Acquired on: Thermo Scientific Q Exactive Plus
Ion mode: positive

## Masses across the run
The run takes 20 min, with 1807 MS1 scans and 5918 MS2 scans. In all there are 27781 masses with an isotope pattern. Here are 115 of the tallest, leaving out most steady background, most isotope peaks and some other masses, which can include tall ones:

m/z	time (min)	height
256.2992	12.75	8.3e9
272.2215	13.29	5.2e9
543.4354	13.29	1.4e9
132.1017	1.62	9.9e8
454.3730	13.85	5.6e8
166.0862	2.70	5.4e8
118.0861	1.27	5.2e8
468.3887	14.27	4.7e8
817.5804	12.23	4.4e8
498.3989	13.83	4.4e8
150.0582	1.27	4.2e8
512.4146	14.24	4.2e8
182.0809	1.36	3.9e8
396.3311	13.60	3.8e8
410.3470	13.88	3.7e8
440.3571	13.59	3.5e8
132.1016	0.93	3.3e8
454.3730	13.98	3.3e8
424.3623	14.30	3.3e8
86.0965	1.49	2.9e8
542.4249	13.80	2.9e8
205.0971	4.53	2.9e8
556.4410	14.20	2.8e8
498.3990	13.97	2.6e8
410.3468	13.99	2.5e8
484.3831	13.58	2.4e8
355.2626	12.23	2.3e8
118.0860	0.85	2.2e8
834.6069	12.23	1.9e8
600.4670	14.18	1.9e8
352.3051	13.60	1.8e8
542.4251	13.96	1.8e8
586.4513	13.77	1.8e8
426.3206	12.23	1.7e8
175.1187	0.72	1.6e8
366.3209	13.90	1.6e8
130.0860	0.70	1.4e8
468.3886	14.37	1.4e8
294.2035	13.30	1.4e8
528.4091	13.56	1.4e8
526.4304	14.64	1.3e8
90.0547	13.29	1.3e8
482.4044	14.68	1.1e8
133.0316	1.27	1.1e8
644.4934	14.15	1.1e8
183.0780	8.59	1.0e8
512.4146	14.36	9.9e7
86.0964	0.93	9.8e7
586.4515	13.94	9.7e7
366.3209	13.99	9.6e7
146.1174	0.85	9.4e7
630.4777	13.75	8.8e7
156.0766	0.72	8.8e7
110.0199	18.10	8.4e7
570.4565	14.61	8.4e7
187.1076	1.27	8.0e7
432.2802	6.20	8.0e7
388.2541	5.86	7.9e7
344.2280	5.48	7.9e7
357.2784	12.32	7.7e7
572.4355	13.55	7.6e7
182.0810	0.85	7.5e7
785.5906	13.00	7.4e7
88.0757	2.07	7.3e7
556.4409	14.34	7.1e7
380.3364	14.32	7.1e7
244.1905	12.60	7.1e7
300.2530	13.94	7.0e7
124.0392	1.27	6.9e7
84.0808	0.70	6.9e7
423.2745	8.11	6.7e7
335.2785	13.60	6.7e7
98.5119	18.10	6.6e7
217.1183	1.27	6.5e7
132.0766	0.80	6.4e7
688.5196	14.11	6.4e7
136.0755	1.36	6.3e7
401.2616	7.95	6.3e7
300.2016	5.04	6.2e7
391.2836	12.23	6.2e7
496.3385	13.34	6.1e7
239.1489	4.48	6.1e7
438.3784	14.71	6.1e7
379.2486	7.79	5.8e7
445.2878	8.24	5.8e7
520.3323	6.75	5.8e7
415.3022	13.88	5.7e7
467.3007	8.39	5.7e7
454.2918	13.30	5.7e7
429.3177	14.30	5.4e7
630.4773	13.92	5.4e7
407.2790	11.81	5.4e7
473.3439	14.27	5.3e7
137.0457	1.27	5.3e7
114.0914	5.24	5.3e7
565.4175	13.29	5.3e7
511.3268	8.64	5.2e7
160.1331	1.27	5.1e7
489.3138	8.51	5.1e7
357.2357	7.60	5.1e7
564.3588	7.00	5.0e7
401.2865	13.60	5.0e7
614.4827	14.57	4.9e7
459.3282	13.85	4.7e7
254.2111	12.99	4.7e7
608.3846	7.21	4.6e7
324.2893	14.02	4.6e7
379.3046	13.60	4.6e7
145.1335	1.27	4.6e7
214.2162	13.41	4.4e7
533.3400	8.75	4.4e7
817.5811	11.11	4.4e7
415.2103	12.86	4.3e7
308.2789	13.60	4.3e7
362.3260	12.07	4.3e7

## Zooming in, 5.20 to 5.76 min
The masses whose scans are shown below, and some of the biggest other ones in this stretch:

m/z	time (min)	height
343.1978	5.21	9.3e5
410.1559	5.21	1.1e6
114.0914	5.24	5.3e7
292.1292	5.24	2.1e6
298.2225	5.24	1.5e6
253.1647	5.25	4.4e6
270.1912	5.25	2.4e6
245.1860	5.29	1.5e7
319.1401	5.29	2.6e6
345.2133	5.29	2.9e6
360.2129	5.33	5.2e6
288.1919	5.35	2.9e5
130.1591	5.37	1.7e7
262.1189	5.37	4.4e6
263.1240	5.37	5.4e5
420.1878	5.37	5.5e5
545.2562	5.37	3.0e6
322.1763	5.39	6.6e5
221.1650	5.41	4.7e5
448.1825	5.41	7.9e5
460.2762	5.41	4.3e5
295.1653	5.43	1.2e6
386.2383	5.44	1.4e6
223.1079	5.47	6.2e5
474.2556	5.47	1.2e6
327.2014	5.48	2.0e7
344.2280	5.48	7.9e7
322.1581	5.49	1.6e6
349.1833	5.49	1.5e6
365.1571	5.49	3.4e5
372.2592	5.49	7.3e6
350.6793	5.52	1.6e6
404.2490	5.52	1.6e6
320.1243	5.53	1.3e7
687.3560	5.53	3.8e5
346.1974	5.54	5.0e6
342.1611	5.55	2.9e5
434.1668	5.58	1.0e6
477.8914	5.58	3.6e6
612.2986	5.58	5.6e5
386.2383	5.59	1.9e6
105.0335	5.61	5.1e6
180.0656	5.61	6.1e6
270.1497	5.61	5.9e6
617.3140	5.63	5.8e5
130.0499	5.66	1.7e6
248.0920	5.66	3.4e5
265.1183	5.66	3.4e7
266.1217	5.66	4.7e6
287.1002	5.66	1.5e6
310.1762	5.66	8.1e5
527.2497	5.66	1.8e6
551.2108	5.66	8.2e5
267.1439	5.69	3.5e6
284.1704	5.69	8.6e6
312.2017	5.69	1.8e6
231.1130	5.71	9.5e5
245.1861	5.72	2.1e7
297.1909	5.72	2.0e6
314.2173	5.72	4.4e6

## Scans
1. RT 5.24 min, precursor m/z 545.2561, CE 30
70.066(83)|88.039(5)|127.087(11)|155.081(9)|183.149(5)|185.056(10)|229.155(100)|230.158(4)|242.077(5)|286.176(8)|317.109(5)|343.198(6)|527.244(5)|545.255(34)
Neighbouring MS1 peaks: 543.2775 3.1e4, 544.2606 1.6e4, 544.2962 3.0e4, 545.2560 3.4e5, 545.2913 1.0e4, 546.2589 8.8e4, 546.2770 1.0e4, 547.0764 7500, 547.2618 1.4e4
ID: Ion formula probably C22H37N6O10+. Confidence 0.66.
Annotated peaks: 70.066: C4H8N+ | 88.039: C3H6NO2+ | 127.087: C6H11N2O+ | 155.081: C7H11N2O2+ | 183.149: C10H19N2O+ | 185.056: C7H9N2O4+ | 229.155: C11H21N2O3+ | 242.077: C9H12N3O5+ | 286.176: C13H24N3O4+ | 317.109: C11H17N4O7+ | 343.198: C15H27N4O5+ | 527.244: C22H35N6O9+ (H2O lost) | 545.255: precursor

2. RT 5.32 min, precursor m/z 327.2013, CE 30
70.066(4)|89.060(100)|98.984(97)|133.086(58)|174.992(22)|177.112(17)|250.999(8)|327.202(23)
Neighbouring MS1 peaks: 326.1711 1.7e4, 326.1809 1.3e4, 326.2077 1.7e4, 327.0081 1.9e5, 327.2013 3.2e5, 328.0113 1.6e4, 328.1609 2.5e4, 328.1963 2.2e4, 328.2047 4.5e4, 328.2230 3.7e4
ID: [M+H]+ of C14H30O8: heptaethylene glycol, OCCOCCOCCOCCOCCOCCOCCO. Confidence 0.95. Likely class: Organooxygen compounds.
Annotated peaks: 89.060: C4H9O2+ (*CCOCCO) | 133.086: C6H13O3+ (*CCOCCOCCO) | 177.112: C8H17O4+ (*CCOCCOCCOCCO) | 327.202: precursor
Structure candidates for C14H30O8 [M+H]+, most likely first: heptaethylene glycol, OCCOCCOCCOCCOCCOCCOCCO (95%) | something else (5%)

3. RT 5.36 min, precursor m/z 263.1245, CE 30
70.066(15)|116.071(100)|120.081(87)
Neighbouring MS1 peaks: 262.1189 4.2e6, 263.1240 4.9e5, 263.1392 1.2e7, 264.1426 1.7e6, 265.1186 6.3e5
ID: Fragments with one fitting formula: 116.071 C5H10NO2+, 70.066 C4H8N+. Possible markers: 70.066 (proline immonium). No confident formula. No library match. The spectrum may be mixed.

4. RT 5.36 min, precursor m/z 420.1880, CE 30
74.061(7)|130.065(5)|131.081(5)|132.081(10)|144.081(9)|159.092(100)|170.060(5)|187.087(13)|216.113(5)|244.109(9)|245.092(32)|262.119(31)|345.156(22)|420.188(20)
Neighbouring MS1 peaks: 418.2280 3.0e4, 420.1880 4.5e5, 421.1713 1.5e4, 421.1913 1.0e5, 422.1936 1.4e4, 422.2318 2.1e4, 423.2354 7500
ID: C19H26N5O6+; most likely C19H25N5O6 as [M+H]+. No structure assigned. Confidence 0.99. Likely class: Polypeptides.
Annotated peaks: 74.061: C3H8NO+ | 130.065: C9H8N+ | 131.081: C5H11N2O2+ | 132.081: C9H10N+ | 144.081: C10H10N+ | 159.092: C10H11N2+ | 170.060: C11H8NO+ | 187.087: C11H11N2O+ | 216.113: C12H14N3O+ | 245.092: C13H13N2O3+ | 262.119: C13H16N3O3+ | 345.156: C17H21N4O4+ (C2H5NO2 lost) | 420.188: precursor
Structure candidates for C19H25N5O6 [M+H]+, most likely first: CC(O)C(N)C(=O)NCC(=O)NC(Cc1c[nH]c2ccccc12)C(=O)NCC(=O)O (in silico) (8%) | CC(O)C(NC(=O)CN)C(=O)NC(Cc1c[nH]c2ccccc12)C(=O)NCC(=O)O (in silico) (3%) | something else (89%)

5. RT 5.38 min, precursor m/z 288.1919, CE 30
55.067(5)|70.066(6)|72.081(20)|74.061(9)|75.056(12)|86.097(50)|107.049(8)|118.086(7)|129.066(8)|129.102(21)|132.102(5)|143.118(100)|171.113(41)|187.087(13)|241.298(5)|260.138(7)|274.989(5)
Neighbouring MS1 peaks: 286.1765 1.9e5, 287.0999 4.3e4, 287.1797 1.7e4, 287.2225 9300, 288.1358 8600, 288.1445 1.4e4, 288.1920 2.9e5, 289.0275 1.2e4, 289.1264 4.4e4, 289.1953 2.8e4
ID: C13H26N3O4+; most likely C13H25N3O4 as [M+H]+. No structure assigned. Confidence 0.97.
Annotated peaks: 70.066: C4H8N+ | 72.081: C4H10N+ | 74.061: C3H8NO+ | 75.056: C2H7N2O+ | 86.097: C5H12N+ | 107.049: C7H7O+ | 118.086: C5H12NO2+ | 129.066: C5H9N2O2+ | 129.102: C6H13N2O+ | 132.102: C6H14NO2+ | 143.118: C7H15N2O+ | 171.113: C8H15N2O2+
Structure candidates for C13H25N3O4 [M+H]+, most likely first: Gly-Ile-Val, CCC(C)C(NC(=O)CN)C(=O)NC(C(=O)O)C(C)C (23%) | Gly-Leu-Val, CC(C)CC(NC(=O)CN)C(=O)NC(C(=O)O)C(C)C (7%) | something else (70%)

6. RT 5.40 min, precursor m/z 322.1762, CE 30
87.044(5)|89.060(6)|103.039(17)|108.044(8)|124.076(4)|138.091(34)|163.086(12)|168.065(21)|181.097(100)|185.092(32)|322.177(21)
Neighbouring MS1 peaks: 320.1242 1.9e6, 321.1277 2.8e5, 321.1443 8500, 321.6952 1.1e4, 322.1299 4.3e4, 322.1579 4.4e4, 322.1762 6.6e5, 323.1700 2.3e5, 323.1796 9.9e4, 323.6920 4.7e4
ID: Ion formula probably C16H24N3O4+. A better scan would help confirm this. Confidence 0.78.
Annotated peaks: 87.044: C4H7O2+ | 103.039: C4H7O3+ | 108.044: C6H6NO+ | 124.076: C7H10NO+ | 138.091: C8H12NO+ | 163.086: C9H11N2O+ | 168.065: C8H10NO3+ | 181.097: C9H13N2O2+ | 185.092: C8H13N2O3+ | 322.177: precursor

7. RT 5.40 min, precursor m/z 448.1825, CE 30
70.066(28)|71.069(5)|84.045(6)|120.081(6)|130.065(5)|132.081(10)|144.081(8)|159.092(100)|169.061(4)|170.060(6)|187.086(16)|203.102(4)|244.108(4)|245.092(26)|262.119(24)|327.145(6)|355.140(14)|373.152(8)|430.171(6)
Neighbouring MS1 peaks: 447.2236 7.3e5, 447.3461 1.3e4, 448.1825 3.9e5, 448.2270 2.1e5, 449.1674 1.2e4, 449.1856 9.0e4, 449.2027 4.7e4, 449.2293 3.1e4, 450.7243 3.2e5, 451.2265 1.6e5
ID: C20H26N5O7+; most likely C20H25N5O7 as [M+H]+. No structure assigned. Confidence 0.99. Likely class: Polypeptides.
Annotated peaks: 70.066: C4H8N+ | 84.045: C4H6NO+ | 120.081: C8H10N+ | 130.065: C9H8N+ | 132.081: C9H10N+ | 144.081: C10H10N+ | 159.092: C10H11N2+ | 169.061: C7H9N2O3+ | 170.060: C11H8NO+ | 187.086: C11H11N2O+ | 203.102: C8H15N2O4+ | 244.108: C13H14N3O2+ | 245.092: C13H13N2O3+ | 262.119: C13H16N3O3+ | 355.140: C18H19N4O4+ (C2H7NO3 lost) | 373.152: C18H21N4O5+ (C2H5NO2 lost) | 430.171: C20H24N5O6+ (H2O lost)
Structure candidates for C20H25N5O7 [M+H]+, most likely first: NC(CCC(=O)O)C(=O)NCC(=O)NC(Cc1c[nH]c2ccccc12)C(=O)NCC(=O)O (in silico) (24%) | something else (76%)

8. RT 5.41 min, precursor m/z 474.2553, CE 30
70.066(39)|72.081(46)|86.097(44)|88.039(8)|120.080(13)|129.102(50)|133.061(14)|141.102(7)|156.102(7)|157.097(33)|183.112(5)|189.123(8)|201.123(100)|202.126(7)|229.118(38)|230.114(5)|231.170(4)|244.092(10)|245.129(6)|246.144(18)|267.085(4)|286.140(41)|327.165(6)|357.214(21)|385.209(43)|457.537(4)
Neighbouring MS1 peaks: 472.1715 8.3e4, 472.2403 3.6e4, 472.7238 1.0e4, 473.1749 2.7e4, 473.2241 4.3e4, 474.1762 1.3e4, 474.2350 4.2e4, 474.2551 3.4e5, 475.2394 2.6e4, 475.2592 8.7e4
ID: C20H36N5O8+; most likely C20H35N5O8 as [M+H]+. No structure assigned. Confidence 0.98. Likely class: Polypeptides.
Annotated peaks: 70.066: C4H8N+ | 72.081: C4H10N+ | 86.097: C5H12N+ | 88.039: C3H6NO2+ | 120.080: C8H10N+ | 129.102: C6H13N2O+ | 133.061: C4H9N2O3+ | 141.102: C7H13N2O+ | 156.102: C8H14NO2+ | 157.097: C7H13N2O2+ | 183.112: C9H15N2O2+ | 189.123: C8H17N2O3+ | 201.123: C9H17N2O3+ | 229.118: C10H17N2O4+ | 230.114: C9H16N3O4+ | 231.170: C11H23N2O3+ | 244.092: C9H14N3O5+ | 245.129: C14H17N2O2+ | 246.144: C10H20N3O4+ | 267.085: C13H15O6+ | 286.140: C12H20N3O5+ | 327.165: C14H23N4O5+ | 357.214: C16H29N4O5+ | 385.209: C17H29N4O6+ (C3H7NO2 lost)

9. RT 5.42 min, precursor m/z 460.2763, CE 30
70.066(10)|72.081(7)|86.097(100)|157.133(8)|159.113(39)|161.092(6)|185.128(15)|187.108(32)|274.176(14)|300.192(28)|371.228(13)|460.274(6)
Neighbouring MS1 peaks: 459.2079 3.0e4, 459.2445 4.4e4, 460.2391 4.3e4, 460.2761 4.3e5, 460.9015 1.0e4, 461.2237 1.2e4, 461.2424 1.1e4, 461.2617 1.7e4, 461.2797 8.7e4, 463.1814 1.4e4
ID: C20H38N5O7+; most likely C20H37N5O7 as [M+H]+. No structure assigned. Confidence 0.95. Likely class: Carboxylic acids and derivatives.
Annotated peaks: 70.066: C4H8N+ | 72.081: C4H10N+ | 86.097: C5H12N+ | 157.133: C8H17N2O+ | 159.113: C7H15N2O2+ | 161.092: C6H13N2O3+ | 185.128: C9H17N2O2+ | 187.108: C8H15N2O3+ | 274.176: C12H24N3O4+ | 300.192: C14H26N3O4+ | 371.228: C17H31N4O5+ (C3H7NO2 lost) | 460.274: precursor
Structure candidates for C20H37N5O7 [M+H]+, most likely first: CCC(C)C(NC(=O)C(NC(=O)C(N)CO)C(C)C)C(=O)NC(C)C(=O)NC(C)C(=O)O (in silico) (11%) | something else (89%)

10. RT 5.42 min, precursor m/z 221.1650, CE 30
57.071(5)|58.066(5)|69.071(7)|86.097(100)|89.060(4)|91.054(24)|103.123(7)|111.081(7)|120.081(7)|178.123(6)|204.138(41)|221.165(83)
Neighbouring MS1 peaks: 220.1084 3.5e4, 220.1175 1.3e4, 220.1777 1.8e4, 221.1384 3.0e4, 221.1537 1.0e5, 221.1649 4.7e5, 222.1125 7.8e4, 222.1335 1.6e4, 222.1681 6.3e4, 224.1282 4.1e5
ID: C13H21N2O+; most likely C13H20N2O as [M+H]+. No structure assigned. Confidence 0.97. Likely class: Benzene and substituted derivatives.
Annotated peaks: 57.071: C4H9+ | 58.066: C3H8N+ | 69.071: C5H9+ | 86.097: C5H12N+ | 91.054: C7H7+ | 103.123: C5H15N2+ | 111.081: C7H11O+ | 120.081: C8H10N+ | 178.123: C11H16NO+ (C2H5N lost) | 204.138: C13H18NO+ (NH3 lost) | 221.165: precursor
Structure candidates for C13H20N2O [M+H]+, most likely first: N-(5-aminopentyl)-2-phenylacetamide, NCCCCCNC(=O)Cc1ccccc1 (in silico) (23%) | something else (77%)

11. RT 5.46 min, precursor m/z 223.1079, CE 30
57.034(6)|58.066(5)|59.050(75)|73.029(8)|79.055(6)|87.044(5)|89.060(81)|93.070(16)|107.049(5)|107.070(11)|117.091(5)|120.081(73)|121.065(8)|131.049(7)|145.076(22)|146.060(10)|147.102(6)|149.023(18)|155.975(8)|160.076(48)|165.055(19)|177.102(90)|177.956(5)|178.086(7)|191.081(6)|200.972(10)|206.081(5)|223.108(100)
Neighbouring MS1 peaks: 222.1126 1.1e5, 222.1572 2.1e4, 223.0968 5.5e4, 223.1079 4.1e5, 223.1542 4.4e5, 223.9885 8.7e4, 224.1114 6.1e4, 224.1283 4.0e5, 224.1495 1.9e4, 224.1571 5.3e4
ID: C11H15N2O3+; most likely C11H14N2O3 as [M+H]+. No structure assigned. Confidence 0.73. Likely class: Carboxylic acids and derivatives. The spectrum may be mixed.
Annotated peaks: 57.034: C3H5O+ | 58.066: C3H8N+ | 59.050: C3H7O+ | 73.029: C3H5O2+ | 79.055: C6H7+ | 87.044: C4H7O2+ | 93.070: C7H9+ | 107.049: C7H7O+ | 107.070: C4H11O3+ | 120.081: C8H10N+ | 121.065: C8H9O+ | 131.049: C9H7O+ (C2H8N2O2 lost) | 145.076: C9H9N2+ (C2H6O3 lost) | 146.060: C9H8NO+ (C2H7NO2 lost) | 149.023: C8H5O3+ (C3H10N2 lost) | 160.076: C10H10NO+ (CH5NO2 lost) | 165.055: C9H9O3+ (C2H6N2 lost) | 177.102: C10H13N2O+ (CH2O2 lost) | 178.086: C10H12NO2+ (CH3NO lost) | 191.081: C10H11N2O2+ (CH4O lost) | 206.081: C11H12NO3+ (NH3 lost) | 223.108: precursor

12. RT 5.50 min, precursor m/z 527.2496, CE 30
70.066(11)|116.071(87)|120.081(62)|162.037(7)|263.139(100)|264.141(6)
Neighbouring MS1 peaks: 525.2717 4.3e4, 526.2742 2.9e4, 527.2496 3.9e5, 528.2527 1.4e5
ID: Fragments with one fitting formula: 120.081 C8H10N+, 116.071 C5H10NO2+, 70.066 C4H8N+. Possible markers: 120.081 (phenylalanine immonium). No confident formula. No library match.

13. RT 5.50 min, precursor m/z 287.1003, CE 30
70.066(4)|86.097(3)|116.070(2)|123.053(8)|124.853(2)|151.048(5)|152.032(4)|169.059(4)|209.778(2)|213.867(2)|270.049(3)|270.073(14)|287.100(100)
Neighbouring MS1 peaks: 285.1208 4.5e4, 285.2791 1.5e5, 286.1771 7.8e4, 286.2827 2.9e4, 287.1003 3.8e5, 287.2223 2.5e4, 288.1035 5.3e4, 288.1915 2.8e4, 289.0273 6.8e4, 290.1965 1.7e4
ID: C13H16N2O4, [M+Na]+: Phenylacetylglutamine or an isomer (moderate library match). NC(=O)CCC(NC(=O)Cc1ccccc1)C(=O)O. Class: Carboxylic acids and derivatives.
Annotated peaks: 123.053: C4H8N2NaO+ | 151.048: C5H8N2NaO2+ | 152.032: C5H7NNaO3+ | 169.059: C5H10N2NaO3+ | 270.073: C13H13NNaO4+ (NH3 lost) | 287.100: precursor

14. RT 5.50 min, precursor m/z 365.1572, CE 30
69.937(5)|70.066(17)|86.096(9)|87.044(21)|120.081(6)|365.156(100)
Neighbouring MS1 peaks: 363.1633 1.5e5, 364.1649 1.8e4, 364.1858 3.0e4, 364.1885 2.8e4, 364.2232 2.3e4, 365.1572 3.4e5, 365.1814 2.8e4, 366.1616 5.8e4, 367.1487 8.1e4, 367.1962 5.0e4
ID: Appears at about the same time as scan 2, and together they fit one molecule, C14H30O8, as [M+H]+ there and [M+K]+ here. From this scan alone: Fragments with one fitting formula: 120.081 C8H10N+, 87.044 C4H7O2+, 86.096 C5H12N+, 70.066 C4H8N+. Possible markers: 120.081 (phenylalanine immonium), 86.096 (leucine or isoleucine immonium), 70.066 (proline immonium). No confident formula. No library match.

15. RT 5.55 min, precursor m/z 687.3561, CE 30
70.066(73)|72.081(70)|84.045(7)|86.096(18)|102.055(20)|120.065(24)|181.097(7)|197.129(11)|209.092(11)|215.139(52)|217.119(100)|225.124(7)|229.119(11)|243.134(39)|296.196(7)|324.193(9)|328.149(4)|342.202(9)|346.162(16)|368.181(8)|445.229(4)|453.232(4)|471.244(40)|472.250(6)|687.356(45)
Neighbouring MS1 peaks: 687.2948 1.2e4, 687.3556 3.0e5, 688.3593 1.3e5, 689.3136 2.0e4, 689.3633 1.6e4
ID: Ion formula probably C30H51N6O12+. Confidence 0.53.
Annotated peaks: 70.066: C4H8N+ | 72.081: C4H10N+ | 84.045: C4H6NO+ | 86.096: C5H12N+ | 102.055: C4H8NO2+ | 120.065: C4H10NO3+ | 181.097: C9H13N2O2+ | 197.129: C10H17N2O2+ | 209.092: C10H13N2O3+ | 215.139: C10H19N2O3+ | 217.119: C9H17N2O4+ | 225.124: C11H17N2O3+ | 243.134: C11H19N2O4+ | 296.196: C15H26N3O3+ | 328.149: C14H22N3O6+ | 342.202: C16H28N3O5+ | 346.162: C14H24N3O7+ | 368.181: C17H26N3O6+ | 687.356: precursor

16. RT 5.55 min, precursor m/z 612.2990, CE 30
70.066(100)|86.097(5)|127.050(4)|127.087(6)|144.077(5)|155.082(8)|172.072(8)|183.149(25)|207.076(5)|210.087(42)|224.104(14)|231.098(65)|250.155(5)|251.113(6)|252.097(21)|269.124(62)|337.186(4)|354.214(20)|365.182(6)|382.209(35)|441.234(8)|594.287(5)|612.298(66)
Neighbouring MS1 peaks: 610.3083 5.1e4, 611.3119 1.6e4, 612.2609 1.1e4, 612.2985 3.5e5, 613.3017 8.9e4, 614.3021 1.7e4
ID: Fragments with one fitting formula: 155.082 C7H11N2O2+, 127.087 C6H11N2O+, 86.097 C5H12N+, 70.066 C4H8N+. Possible markers: 70.066 (proline immonium). Candidate ion formulas, none certain: C26H42N7O10+ 0.13. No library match.

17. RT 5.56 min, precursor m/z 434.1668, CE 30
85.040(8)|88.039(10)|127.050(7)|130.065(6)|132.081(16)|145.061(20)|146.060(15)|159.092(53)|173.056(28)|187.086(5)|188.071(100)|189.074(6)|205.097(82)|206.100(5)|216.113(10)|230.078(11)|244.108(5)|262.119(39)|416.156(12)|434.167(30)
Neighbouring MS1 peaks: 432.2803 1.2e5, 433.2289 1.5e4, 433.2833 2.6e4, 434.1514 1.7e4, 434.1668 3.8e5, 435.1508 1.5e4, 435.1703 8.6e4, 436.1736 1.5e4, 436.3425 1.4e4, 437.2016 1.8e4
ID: C19H24N5O7+; most likely C19H23N5O7 as [M+H]+. No structure assigned. Confidence 0.99. Likely class: Polypeptides.
Annotated peaks: 85.040: C3H5N2O+ | 88.039: C3H6NO2+ | 127.050: C5H7N2O2+ | 130.065: C9H8N+ | 132.081: C9H10N+ | 145.061: C5H9N2O3+ | 146.060: C9H8NO+ | 159.092: C10H11N2+ | 173.056: C6H9N2O4+ | 187.086: C11H11N2O+ | 188.071: C11H10NO2+ | 205.097: C11H13N2O2+ | 216.113: C12H14N3O+ | 230.078: C8H12N3O5+ | 244.108: C13H14N3O2+ | 262.119: C13H16N3O3+ | 416.156: C19H22N5O6+ (H2O lost) | 434.167: precursor
Structure candidates for C19H23N5O7 [M+H]+, most likely first: NC(CC(=O)O)C(=O)NCC(=O)NCC(=O)NC(Cc1c[nH]c2ccccc12)C(=O)O (in silico) (20%) | NCC(=O)NC(CC(=O)O)C(=O)NCC(=O)NC(Cc1c[nH]c2ccccc12)C(=O)O (in silico) (4%) | something else (76%)

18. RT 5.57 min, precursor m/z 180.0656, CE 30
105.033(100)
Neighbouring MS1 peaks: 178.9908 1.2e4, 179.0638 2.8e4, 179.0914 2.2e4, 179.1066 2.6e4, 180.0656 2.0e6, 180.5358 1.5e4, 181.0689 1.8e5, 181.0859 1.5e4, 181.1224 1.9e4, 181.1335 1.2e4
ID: Composition C9H10NO3+; not identified further. Confidence 1.00. Likely class: Benzene and substituted derivatives.
Annotated peaks: 105.033: C7H5O+ (C2H5NO2 lost)

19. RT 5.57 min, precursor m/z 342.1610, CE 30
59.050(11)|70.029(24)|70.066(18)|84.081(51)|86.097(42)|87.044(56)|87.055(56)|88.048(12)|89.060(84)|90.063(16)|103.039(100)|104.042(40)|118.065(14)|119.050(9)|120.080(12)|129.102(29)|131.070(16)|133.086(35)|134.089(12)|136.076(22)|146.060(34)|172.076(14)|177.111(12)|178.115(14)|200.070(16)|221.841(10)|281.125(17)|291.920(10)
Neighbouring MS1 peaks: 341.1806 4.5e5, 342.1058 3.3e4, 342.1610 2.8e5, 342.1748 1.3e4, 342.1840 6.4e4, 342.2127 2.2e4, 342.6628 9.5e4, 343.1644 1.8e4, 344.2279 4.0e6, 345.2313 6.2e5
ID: Fragments with one fitting formula: 136.076 C8H10NO+, 133.086 C6H13O3+, 129.102 C6H13N2O+, 120.080 C8H10N+, 118.065 C8H8N+, 103.039 C4H7O3+, 89.060 C4H9O2+, 87.055 C3H7N2O+, 87.044 C4H7O2+, 86.097 C5H12N+, 84.081 C5H10N+, 70.066 C4H8N+, 70.029 C3H4NO+, 59.050 C3H7O+. Possible markers: 136.076 (tyrosine immonium), 133.086 (polyethylene glycol unit), 89.060 (polyethylene glycol unit). No confident formula. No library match.

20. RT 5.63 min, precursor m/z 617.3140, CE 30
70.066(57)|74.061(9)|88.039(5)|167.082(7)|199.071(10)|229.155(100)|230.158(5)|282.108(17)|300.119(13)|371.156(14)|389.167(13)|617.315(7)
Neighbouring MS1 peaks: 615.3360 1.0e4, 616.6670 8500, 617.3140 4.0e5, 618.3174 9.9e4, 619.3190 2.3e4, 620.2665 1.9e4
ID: Fragments with one fitting formula: 167.082 C8H11N2O2+, 74.061 C3H8NO+, 70.066 C4H8N+. Possible markers: 70.066 (proline immonium). Candidate ion formulas, none certain: C26H45N6O11+ 0.24. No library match.

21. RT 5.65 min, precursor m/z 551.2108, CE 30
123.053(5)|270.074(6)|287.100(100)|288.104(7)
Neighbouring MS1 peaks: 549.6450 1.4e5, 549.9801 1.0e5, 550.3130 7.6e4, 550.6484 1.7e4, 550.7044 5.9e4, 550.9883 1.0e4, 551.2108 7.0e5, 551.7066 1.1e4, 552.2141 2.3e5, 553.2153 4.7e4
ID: Comes out with scan 13, and the two masses fit one molecule, C13H16N2O4, as [M+Na]+ there and [2M+Na]+ here. That would make the ion C26H32N4NaO8+.
Annotated peaks: 123.053: C4H8N2NaO+ | 270.074: C13H13NNaO4+ | 287.100: C13H16N2NaO4+

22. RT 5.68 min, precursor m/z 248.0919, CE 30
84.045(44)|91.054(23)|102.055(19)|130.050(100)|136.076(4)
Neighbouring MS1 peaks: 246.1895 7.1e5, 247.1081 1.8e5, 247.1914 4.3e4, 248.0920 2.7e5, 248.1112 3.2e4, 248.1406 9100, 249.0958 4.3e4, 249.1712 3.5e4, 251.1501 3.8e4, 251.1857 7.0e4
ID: Tentatively N-Phenylacetylglutamic acid, O=C(O)CCC(NC(=O)Cc1ccccc1)C(=O)O or a related isomer (C13H15NO5, [M+H-H2O]+). Confidence 0.62. Likely class: Carboxylic acids and derivatives.
Annotated peaks: 84.045: C4H6NO+ | 91.054: C7H7+ | 102.055: C4H8NO2+ | 130.050: C5H8NO3+ | 136.076: C8H10NO+
Structure candidates for C13H15NO5 [M+H-H2O]+, most likely first: N-Phenylacetylglutamic acid, O=C(O)CCC(NC(=O)Cc1ccccc1)C(=O)O (44%) | something else (56%)

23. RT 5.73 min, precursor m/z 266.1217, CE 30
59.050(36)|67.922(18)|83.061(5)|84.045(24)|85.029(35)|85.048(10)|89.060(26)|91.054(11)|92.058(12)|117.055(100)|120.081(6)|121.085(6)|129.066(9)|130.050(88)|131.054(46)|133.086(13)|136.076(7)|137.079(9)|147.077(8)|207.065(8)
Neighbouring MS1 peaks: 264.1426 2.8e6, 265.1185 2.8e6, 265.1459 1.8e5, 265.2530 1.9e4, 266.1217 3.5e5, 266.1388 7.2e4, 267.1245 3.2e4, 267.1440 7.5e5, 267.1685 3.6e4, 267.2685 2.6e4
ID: Fragments with one fitting formula: 147.077 C5H11N2O3+, 136.076 C8H10NO+, 133.086 C6H13O3+, 130.050 C5H8NO3+, 129.066 C5H9N2O2+, 120.081 C8H10N+, 117.055 C5H9O3+, 91.054 C7H7+, 89.060 C4H9O2+, 85.029 C4H5O2+, 84.045 C4H6NO+, 59.050 C3H7O+. Possible markers: 89.060 (polyethylene glycol unit), 84.045 (glutamate or glutamine fragment). No confident formula. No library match.

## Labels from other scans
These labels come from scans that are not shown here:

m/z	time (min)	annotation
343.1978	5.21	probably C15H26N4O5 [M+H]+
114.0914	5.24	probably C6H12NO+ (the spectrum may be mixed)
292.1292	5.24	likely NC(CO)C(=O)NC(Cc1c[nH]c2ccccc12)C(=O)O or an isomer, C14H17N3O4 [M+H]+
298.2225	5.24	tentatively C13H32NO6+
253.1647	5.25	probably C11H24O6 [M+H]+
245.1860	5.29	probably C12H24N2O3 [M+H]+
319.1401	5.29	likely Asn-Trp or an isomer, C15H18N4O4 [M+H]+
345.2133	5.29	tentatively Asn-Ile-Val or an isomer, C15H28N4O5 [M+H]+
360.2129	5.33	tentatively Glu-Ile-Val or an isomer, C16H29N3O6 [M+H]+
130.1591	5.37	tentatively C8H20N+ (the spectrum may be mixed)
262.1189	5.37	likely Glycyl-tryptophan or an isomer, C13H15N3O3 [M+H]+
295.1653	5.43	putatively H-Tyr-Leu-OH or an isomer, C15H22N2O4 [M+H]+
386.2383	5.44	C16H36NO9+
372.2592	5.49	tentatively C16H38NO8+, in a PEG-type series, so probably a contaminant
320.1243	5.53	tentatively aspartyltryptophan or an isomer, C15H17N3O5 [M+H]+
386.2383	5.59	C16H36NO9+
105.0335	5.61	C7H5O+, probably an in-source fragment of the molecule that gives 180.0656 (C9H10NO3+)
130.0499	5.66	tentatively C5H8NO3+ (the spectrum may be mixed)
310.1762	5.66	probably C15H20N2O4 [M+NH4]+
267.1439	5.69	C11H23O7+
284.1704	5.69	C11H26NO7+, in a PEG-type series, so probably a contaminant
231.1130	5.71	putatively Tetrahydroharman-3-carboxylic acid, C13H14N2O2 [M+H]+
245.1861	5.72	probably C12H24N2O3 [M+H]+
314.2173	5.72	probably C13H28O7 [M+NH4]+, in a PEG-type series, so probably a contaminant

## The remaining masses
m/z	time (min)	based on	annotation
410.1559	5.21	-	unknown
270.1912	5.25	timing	probably [M+NH4]+ of the molecule that gives 253.1647 (C11H24O6)
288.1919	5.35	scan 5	probably C13H25N3O4 [M+H]+
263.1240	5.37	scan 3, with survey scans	probably an isotope peak of 262.1189
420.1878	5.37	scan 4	probably C19H25N5O6 [M+H]+
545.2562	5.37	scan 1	tentatively C22H37N6O10+
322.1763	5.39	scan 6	tentatively C16H24N3O4+
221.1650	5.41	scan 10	probably C13H20N2O [M+H]+
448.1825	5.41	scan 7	probably C20H25N5O7 [M+H]+
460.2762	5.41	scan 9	probably C20H37N5O7 [M+H]+
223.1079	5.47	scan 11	probably C11H14N2O3 [M+H]+ (the spectrum may be mixed)
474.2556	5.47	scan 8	probably C20H35N5O8 [M+H]+
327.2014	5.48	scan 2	heptaethylene glycol, C14H30O8 [M+H]+, usually a lab contaminant
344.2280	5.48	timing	probably [M+NH4]+ of the molecule that gives 327.2014 (heptaethylene glycol), usually a lab contaminant
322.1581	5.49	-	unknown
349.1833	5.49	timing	probably [M+Na]+ of the molecule that gives 327.2014 (heptaethylene glycol), usually a lab contaminant
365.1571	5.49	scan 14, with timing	probably [M+K]+ of the molecule that gives 327.2014 (heptaethylene glycol), usually a lab contaminant
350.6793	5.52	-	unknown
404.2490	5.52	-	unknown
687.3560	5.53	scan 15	tentatively C30H51N6O12+
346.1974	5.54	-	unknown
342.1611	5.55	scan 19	unknown
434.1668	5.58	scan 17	probably C19H23N5O7 [M+H]+
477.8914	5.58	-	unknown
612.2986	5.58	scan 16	unknown
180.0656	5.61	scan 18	C9H10NO3+
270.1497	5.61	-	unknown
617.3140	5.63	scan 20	unknown
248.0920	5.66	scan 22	tentatively N-Phenylacetylglutamic acid or an isomer, C13H15NO5 [M+H-H2O]+
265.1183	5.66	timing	probably [M+H]+ of the molecule that gives 287.1002 (tentatively Phenylacetylglutamine or an isomer)
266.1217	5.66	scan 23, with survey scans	probably an isotope peak of 265.1183
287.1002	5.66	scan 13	tentatively Phenylacetylglutamine or an isomer, C13H16N2O4 [M+Na]+
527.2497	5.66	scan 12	unknown
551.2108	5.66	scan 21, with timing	probably [2M+Na]+ of the molecule that gives 287.1002 (tentatively Phenylacetylglutamine or an isomer)
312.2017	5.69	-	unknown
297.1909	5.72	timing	probably [M+H]+ of the molecule that gives 314.2173 (C13H28O7), in a PEG-type series, so probably a contaminant

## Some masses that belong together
- At 5.25 min, 2 masses probably come from one molecule, C11H24O6: 253.1647 [M+H]+ and 270.1912 [M+NH4]+.
- At 5.48 min, 4 masses probably come from one molecule, heptaethylene glycol (C14H30O8), usually a lab contaminant: 327.2014 [M+H]+, 349.1833 [M+Na]+, 344.2280 [M+NH4]+ and 365.1571 [M+K]+.
- At 5.66 min, 3 masses probably come from one molecule, tentatively Phenylacetylglutamine or an isomer (C13H16N2O4): 287.1002 [M+Na]+, 265.1183 [M+H]+ and 551.2108 [2M+Na]+.
- At 5.72 min, 2 masses probably come from one molecule, C13H28O7, in a PEG-type series, so probably a contaminant: 314.2173 [M+NH4]+ and 297.1909 [M+H]+.